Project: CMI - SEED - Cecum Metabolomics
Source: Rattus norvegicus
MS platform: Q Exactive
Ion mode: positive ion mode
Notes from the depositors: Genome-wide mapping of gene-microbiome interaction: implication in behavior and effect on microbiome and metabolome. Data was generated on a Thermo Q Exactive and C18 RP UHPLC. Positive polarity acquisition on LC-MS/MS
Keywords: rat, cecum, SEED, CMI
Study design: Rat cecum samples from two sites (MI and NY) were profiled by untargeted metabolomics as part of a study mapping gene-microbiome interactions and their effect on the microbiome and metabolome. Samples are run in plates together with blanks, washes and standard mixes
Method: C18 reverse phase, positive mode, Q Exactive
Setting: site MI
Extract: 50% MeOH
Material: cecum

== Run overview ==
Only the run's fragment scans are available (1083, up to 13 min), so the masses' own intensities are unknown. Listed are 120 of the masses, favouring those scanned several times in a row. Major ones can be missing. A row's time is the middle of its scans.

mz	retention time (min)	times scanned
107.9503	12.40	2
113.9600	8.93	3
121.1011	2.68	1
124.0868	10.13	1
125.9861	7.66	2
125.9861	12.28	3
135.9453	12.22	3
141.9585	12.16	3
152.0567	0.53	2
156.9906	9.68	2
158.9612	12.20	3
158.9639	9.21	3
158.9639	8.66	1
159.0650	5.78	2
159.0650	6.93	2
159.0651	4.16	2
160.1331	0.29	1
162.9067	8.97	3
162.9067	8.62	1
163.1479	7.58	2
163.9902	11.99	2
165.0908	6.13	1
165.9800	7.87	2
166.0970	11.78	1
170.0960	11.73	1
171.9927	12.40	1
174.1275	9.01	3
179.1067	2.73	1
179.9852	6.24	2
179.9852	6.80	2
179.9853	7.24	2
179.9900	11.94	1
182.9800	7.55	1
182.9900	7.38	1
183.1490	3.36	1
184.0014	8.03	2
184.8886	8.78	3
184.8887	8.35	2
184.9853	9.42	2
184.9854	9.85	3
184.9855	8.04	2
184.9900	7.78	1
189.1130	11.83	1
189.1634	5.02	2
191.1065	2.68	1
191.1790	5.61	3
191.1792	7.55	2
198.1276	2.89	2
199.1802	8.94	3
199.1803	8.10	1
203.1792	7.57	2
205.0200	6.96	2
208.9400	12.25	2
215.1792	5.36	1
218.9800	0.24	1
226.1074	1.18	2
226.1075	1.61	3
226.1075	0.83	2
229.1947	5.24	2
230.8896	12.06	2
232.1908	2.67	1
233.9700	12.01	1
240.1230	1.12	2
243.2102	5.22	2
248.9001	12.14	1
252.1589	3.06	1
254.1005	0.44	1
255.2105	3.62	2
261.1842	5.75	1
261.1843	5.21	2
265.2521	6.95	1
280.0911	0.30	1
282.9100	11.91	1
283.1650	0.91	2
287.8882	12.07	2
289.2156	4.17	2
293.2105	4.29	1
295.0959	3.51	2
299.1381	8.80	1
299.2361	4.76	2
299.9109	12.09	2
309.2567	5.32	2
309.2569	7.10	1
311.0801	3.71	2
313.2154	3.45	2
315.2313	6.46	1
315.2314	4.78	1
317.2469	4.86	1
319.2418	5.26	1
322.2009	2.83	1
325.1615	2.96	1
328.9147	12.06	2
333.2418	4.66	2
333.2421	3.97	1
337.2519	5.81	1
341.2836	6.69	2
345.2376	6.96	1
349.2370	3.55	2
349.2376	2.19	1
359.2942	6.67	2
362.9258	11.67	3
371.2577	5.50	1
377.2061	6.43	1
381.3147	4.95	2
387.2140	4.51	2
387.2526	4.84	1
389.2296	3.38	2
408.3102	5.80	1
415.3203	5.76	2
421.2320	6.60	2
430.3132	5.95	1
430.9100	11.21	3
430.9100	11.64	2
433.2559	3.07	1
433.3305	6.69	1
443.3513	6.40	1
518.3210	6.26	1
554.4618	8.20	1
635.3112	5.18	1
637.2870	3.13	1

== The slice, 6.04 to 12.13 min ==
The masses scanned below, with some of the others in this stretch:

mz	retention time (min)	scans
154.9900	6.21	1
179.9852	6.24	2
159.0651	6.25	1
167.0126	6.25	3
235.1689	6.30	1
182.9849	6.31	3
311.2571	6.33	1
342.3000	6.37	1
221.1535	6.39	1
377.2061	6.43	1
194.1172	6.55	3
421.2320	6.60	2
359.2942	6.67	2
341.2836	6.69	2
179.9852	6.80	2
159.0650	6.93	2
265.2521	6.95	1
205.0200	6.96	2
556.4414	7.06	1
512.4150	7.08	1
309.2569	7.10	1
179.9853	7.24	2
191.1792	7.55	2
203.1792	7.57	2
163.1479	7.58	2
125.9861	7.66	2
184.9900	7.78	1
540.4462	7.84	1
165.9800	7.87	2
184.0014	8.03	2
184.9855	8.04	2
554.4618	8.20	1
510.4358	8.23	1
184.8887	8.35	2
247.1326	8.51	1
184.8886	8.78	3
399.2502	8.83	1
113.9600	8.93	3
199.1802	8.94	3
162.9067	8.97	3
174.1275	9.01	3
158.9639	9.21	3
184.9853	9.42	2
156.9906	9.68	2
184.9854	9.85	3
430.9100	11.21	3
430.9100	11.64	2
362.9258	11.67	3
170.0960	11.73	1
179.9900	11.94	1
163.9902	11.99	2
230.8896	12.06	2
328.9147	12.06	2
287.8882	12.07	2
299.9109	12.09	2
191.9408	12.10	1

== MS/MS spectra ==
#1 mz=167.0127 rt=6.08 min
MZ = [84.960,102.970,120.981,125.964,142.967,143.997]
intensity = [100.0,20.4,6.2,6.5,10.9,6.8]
Likely inorganic or metal-containing ion. Estimated probability 0.80.

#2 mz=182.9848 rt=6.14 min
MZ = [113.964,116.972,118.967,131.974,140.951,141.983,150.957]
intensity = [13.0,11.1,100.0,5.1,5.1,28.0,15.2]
Likely inorganic or metal-containing ion. Estimated probability 0.80.

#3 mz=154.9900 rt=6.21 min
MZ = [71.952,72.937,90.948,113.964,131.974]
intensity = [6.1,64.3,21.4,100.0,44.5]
Likely inorganic or metal-containing ion. Estimated probability 0.80.

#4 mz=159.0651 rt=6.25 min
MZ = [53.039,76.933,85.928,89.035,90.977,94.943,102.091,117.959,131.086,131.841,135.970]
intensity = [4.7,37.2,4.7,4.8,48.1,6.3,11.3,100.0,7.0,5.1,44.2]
Likely inorganic or metal-containing ion. This scan alone may not settle the call. Estimated probability 0.78.

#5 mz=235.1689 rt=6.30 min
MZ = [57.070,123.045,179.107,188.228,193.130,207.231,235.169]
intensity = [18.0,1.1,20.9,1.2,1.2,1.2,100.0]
Likely 3,5-Ditert-butyl-4-hydroxybenzaldehyde, CC(C)(C)c1cc(C=O)cc(C(C)(C)C)c1O (C15H22O2, [M+H]+). Estimated probability 0.88.
Possible structures for C15H22O2 [M+H]+ (probability): 3,5-Ditert-butyl-4-hydroxybenzaldehyde, CC(C)(C)c1cc(C=O)cc(C(C)(C)C)c1O, p=0.88; 3,5-Di-tert-butylsalicylaldehyde, CC(C)(C)c1cc(C=O)c(O)c(C(C)(C)C)c1, p=0.06; other, p=0.06
Peaks: 235.169 = precursor; 179.107 = C11H15O2+ from *c1cc(C=O)cc(C(C)(C)C)c1O; 123.045 = C7H7O2+; 57.070 = C4H9+ from *C(C)(C)C

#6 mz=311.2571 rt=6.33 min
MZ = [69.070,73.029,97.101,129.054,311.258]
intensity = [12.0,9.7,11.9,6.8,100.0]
Likely formula C19H34O3 ([M+H]+, ion C19H35O3+). Estimated probability 0.72.
Possible structures (probability): CCC1CC(CC)C(C(O)CC(=O)OC2(CC)CCCC2)C1 as [M+H]+, p=0.06; 18-methoxy-18-oxooctadecanoic acid, COC(=O)CCCCCCCCCCCCCCCCC(=O)O as [M+H-H2O]+, p=0.04; other, p=0.90
Peaks: 311.258 = precursor; 129.054 = C6H9O3+; 97.101 = C7H13+; 73.029 = C3H5O2+; 69.070 = C5H9+

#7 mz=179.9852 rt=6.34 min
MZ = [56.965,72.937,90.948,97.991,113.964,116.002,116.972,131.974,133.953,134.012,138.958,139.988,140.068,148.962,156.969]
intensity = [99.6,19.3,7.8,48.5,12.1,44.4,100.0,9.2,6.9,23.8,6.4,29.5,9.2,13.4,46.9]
Likely inorganic or metal-containing ion. Estimated probability 0.80.

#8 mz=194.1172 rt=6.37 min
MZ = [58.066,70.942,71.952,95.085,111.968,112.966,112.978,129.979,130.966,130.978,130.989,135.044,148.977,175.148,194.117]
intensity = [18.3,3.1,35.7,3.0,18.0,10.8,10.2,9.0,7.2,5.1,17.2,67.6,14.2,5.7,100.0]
Likely formula C11H16NO2 ([M]+, ion C11H16NO2+).

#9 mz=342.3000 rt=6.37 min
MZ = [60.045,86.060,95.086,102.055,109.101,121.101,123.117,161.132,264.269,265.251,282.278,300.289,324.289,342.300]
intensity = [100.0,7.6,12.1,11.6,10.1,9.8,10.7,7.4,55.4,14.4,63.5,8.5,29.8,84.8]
Likely the lipid Cer 20:0;O3 (C20H41NO4, [M+H-H2O]+). Estimated probability 0.74.
Peaks: 342.300 = precursor; 324.289 = C20H38NO2+; 300.289 = C18H38NO2+; 264.269 = C18H34N+; 161.132 = C12H17+; 123.117 = C9H15+; 121.101 = C9H13+; 109.101 = C8H13+; 102.055 = C4H8NO2+; 95.086 = C7H11+; 86.060 = C4H8NO+; 60.045 = C2H6NO+

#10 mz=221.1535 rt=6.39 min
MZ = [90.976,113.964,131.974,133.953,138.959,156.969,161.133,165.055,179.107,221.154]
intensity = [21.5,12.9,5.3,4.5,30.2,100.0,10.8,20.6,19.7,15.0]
Ion formula probably C14H21O2+. Some main peaks are unassigned, so the spectrum may be mixed.

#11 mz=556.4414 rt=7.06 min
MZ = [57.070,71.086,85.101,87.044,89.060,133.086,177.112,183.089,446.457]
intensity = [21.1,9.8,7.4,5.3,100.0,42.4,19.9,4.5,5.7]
[M+NH4]+ of C28H58O9; probably Octaethylene glycol monododecyl ether, CCCCCCCCCCCCOCCOCCOCCOCCOCCOCCOCCOCCO or a near isomer. Estimated probability 0.74.
Peaks: 177.112 = C8H17O4+; 133.086 = C6H13O3+; 89.060 = C4H9O2+; 87.044 = C4H7O2+; 85.101 = C6H13+; 71.086 = C5H11+; 57.070 = C4H9+

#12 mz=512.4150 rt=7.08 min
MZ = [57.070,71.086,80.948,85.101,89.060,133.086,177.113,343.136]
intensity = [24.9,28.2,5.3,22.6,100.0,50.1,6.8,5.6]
Tentatively Dodecylheptaglycol, CCCCCCCCCCCCOCCOCCOCCOCCOCCOCCOCCO or a related isomer (C26H54O8, [M+NH4]+). Estimated probability 0.52.
Peaks: 177.113 = C8H17O4+; 133.086 = C6H13O3+; 89.060 = C4H9O2+; 85.101 = C6H13+; 71.086 = C5H11+; 57.070 = C4H9+

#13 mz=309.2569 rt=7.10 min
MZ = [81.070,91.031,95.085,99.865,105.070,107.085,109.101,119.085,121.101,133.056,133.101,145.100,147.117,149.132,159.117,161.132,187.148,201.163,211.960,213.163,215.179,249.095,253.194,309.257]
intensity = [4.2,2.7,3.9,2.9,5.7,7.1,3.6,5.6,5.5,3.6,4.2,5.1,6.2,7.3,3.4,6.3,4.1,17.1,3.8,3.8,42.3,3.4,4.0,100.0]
Ion formula probably C23H33+. Estimated probability 0.78.
Peaks: 309.257 = precursor; 253.194 = C19H25+; 215.179 = C16H23+; 213.163 = C16H21+; 201.163 = C15H21+; 187.148 = C14H19+; 161.132 = C12H17+; 159.117 = C12H15+; 149.132 = C11H17+; 147.117 = C11H15+; 145.100 = C11H13+; 133.101 = C10H13+; 121.101 = C9H13+; 119.085 = C9H11+; 109.101 = C8H13+; 107.085 = C8H11+; 105.070 = C8H9+; 95.085 = C7H11+; 81.070 = C6H9+

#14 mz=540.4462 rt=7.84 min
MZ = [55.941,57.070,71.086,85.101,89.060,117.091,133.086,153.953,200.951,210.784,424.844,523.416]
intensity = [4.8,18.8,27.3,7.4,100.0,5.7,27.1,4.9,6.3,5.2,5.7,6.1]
Tentatively CCCCCCCCCCCCCCOCCOCCOCCOCCOCCOCCOCCO or a related isomer (C28H58O8, [M+NH4]+). Estimated probability 0.60. Class: Organooxygen compounds.
Peaks: 117.091 = C6H13O2+; 85.101 = C6H13+; 71.086 = C5H11+; 57.070 = C4H9+

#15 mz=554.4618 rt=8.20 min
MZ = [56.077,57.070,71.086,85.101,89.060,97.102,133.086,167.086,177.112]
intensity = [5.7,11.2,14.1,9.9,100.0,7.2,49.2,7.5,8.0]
Tentatively CCCCCCCCCCCCCCCOCCOCCOCCOCCOCCOCCOCCO or a related isomer (C29H60O8, [M+NH4]+). Estimated probability 0.62. Class: Organooxygen compounds.
Peaks: 167.086 = C13H11+; 97.102 = C7H13+; 85.101 = C6H13+; 71.086 = C5H11+; 57.070 = C4H9+

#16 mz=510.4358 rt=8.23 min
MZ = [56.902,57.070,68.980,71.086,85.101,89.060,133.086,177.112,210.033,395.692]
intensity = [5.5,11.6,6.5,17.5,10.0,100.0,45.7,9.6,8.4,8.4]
Tentatively CCCCCCCCCCCCCCCOCCOCCOCCOCCOCCOCCO or a related isomer (C27H56O7, [M+NH4]+). Estimated probability 0.64. Class: Organooxygen compounds.
Peaks: 85.101 = C6H13+; 71.086 = C5H11+; 57.070 = C4H9+

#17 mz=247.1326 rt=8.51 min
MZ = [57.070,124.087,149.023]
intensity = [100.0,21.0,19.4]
Ion formula probably C15H19O3+. Estimated probability 0.74.
Peaks: 149.023 = C8H5O3+; 57.070 = C4H9+

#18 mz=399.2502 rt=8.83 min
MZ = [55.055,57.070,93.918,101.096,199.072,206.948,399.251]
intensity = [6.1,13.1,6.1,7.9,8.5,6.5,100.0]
Tentatively Tri(butoxyethyl)phosphate, CCCCOCCOP(=O)(OCCOCCCC)OCCOCCCC (C18H39O7P, [M+H]+). Estimated probability 0.66.
Possible structures for C18H39O7P [M+H]+ (probability): Tri(butoxyethyl)phosphate, CCCCOCCOP(=O)(OCCOCCCC)OCCOCCCC, p=0.66; tris[2-(2-methylpropoxy)ethyl] phosphate, CC(C)COCCOP(=O)(OCCOCC(C)C)OCCOCC(C)C, p=0.07; other, p=0.27
Peaks: 399.251 = precursor; 199.072 = C6H16O5P+; 101.096 = C6H13O+; 57.070 = C4H9+; 55.055 = C4H7+

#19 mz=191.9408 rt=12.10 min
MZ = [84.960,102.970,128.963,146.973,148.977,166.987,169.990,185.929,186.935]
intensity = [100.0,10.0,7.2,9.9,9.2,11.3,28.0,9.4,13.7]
Likely inorganic or metal-containing ion. Estimated probability 0.80.

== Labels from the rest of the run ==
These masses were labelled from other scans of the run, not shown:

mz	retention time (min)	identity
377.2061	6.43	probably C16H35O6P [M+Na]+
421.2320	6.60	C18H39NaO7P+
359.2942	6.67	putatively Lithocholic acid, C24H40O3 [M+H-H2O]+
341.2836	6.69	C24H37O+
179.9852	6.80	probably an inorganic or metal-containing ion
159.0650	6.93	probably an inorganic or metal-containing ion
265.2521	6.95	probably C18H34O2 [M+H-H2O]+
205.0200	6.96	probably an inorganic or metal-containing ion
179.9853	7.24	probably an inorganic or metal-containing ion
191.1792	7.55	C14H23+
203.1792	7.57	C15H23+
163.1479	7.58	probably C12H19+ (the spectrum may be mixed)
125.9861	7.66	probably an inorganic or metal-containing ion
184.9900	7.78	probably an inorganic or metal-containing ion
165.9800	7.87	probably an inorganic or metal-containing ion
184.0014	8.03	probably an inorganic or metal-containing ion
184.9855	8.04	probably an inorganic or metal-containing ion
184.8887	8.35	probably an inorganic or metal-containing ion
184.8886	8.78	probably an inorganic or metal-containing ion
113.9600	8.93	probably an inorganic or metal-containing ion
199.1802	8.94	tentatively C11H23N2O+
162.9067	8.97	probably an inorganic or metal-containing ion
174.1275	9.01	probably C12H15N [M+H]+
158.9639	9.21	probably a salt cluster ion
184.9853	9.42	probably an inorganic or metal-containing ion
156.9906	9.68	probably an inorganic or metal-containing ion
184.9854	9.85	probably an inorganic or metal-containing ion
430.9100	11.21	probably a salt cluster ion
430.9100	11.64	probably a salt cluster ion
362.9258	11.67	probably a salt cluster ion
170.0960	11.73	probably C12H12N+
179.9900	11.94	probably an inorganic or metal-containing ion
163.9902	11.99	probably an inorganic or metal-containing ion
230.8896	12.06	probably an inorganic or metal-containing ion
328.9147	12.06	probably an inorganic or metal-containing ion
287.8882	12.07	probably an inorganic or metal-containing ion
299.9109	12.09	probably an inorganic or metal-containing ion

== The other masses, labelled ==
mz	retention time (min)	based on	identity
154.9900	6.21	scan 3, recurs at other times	probably an inorganic or metal-containing ion (perhaps background, or a peak's tail)
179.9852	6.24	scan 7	probably an inorganic or metal-containing ion
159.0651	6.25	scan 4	probably an inorganic or metal-containing ion
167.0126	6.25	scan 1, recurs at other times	probably an inorganic or metal-containing ion (perhaps background, or a peak's tail)
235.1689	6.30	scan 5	likely 3,5-Ditert-butyl-4-hydroxybenzaldehyde, C15H22O2 [M+H]+, usually a lab contaminant
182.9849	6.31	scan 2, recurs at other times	probably an inorganic or metal-containing ion (perhaps background, or a peak's tail)
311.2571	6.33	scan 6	probably C19H34O3 [M+H]+
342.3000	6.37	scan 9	likely Cer 20:0;O3, C20H41NO4 [M+H-H2O]+
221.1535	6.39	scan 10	tentatively C14H21O2+ (the spectrum may be mixed)
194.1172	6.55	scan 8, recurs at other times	probably C11H16NO2 [M]+ (perhaps background, or a peak's tail)
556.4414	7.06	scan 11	likely Octaethylene glycol monododecyl ether or an isomer, C28H58O9 [M+NH4]+, usually a lab contaminant
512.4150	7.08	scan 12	tentatively Dodecylheptaglycol or an isomer, C26H54O8 [M+NH4]+, usually a lab contaminant
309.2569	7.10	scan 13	tentatively C23H33+
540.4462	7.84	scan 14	tentatively CCCCCCCCCCCCCCOCCOCCOCCOCCOCCOCCOCCO or an isomer, C28H58O8 [M+NH4]+, usually a lab contaminant
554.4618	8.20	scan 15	tentatively CCCCCCCCCCCCCCCOCCOCCOCCOCCOCCOCCOCCO or an isomer, C29H60O8 [M+NH4]+, usually a lab contaminant
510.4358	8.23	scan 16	tentatively CCCCCCCCCCCCCCCOCCOCCOCCOCCOCCOCCO or an isomer, C27H56O7 [M+NH4]+, usually a lab contaminant
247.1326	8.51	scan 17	tentatively C15H19O3+
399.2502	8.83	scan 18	tentatively Tri(butoxyethyl)phosphate, C18H39O7P [M+H]+, usually a lab contaminant
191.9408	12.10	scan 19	probably an inorganic or metal-containing ion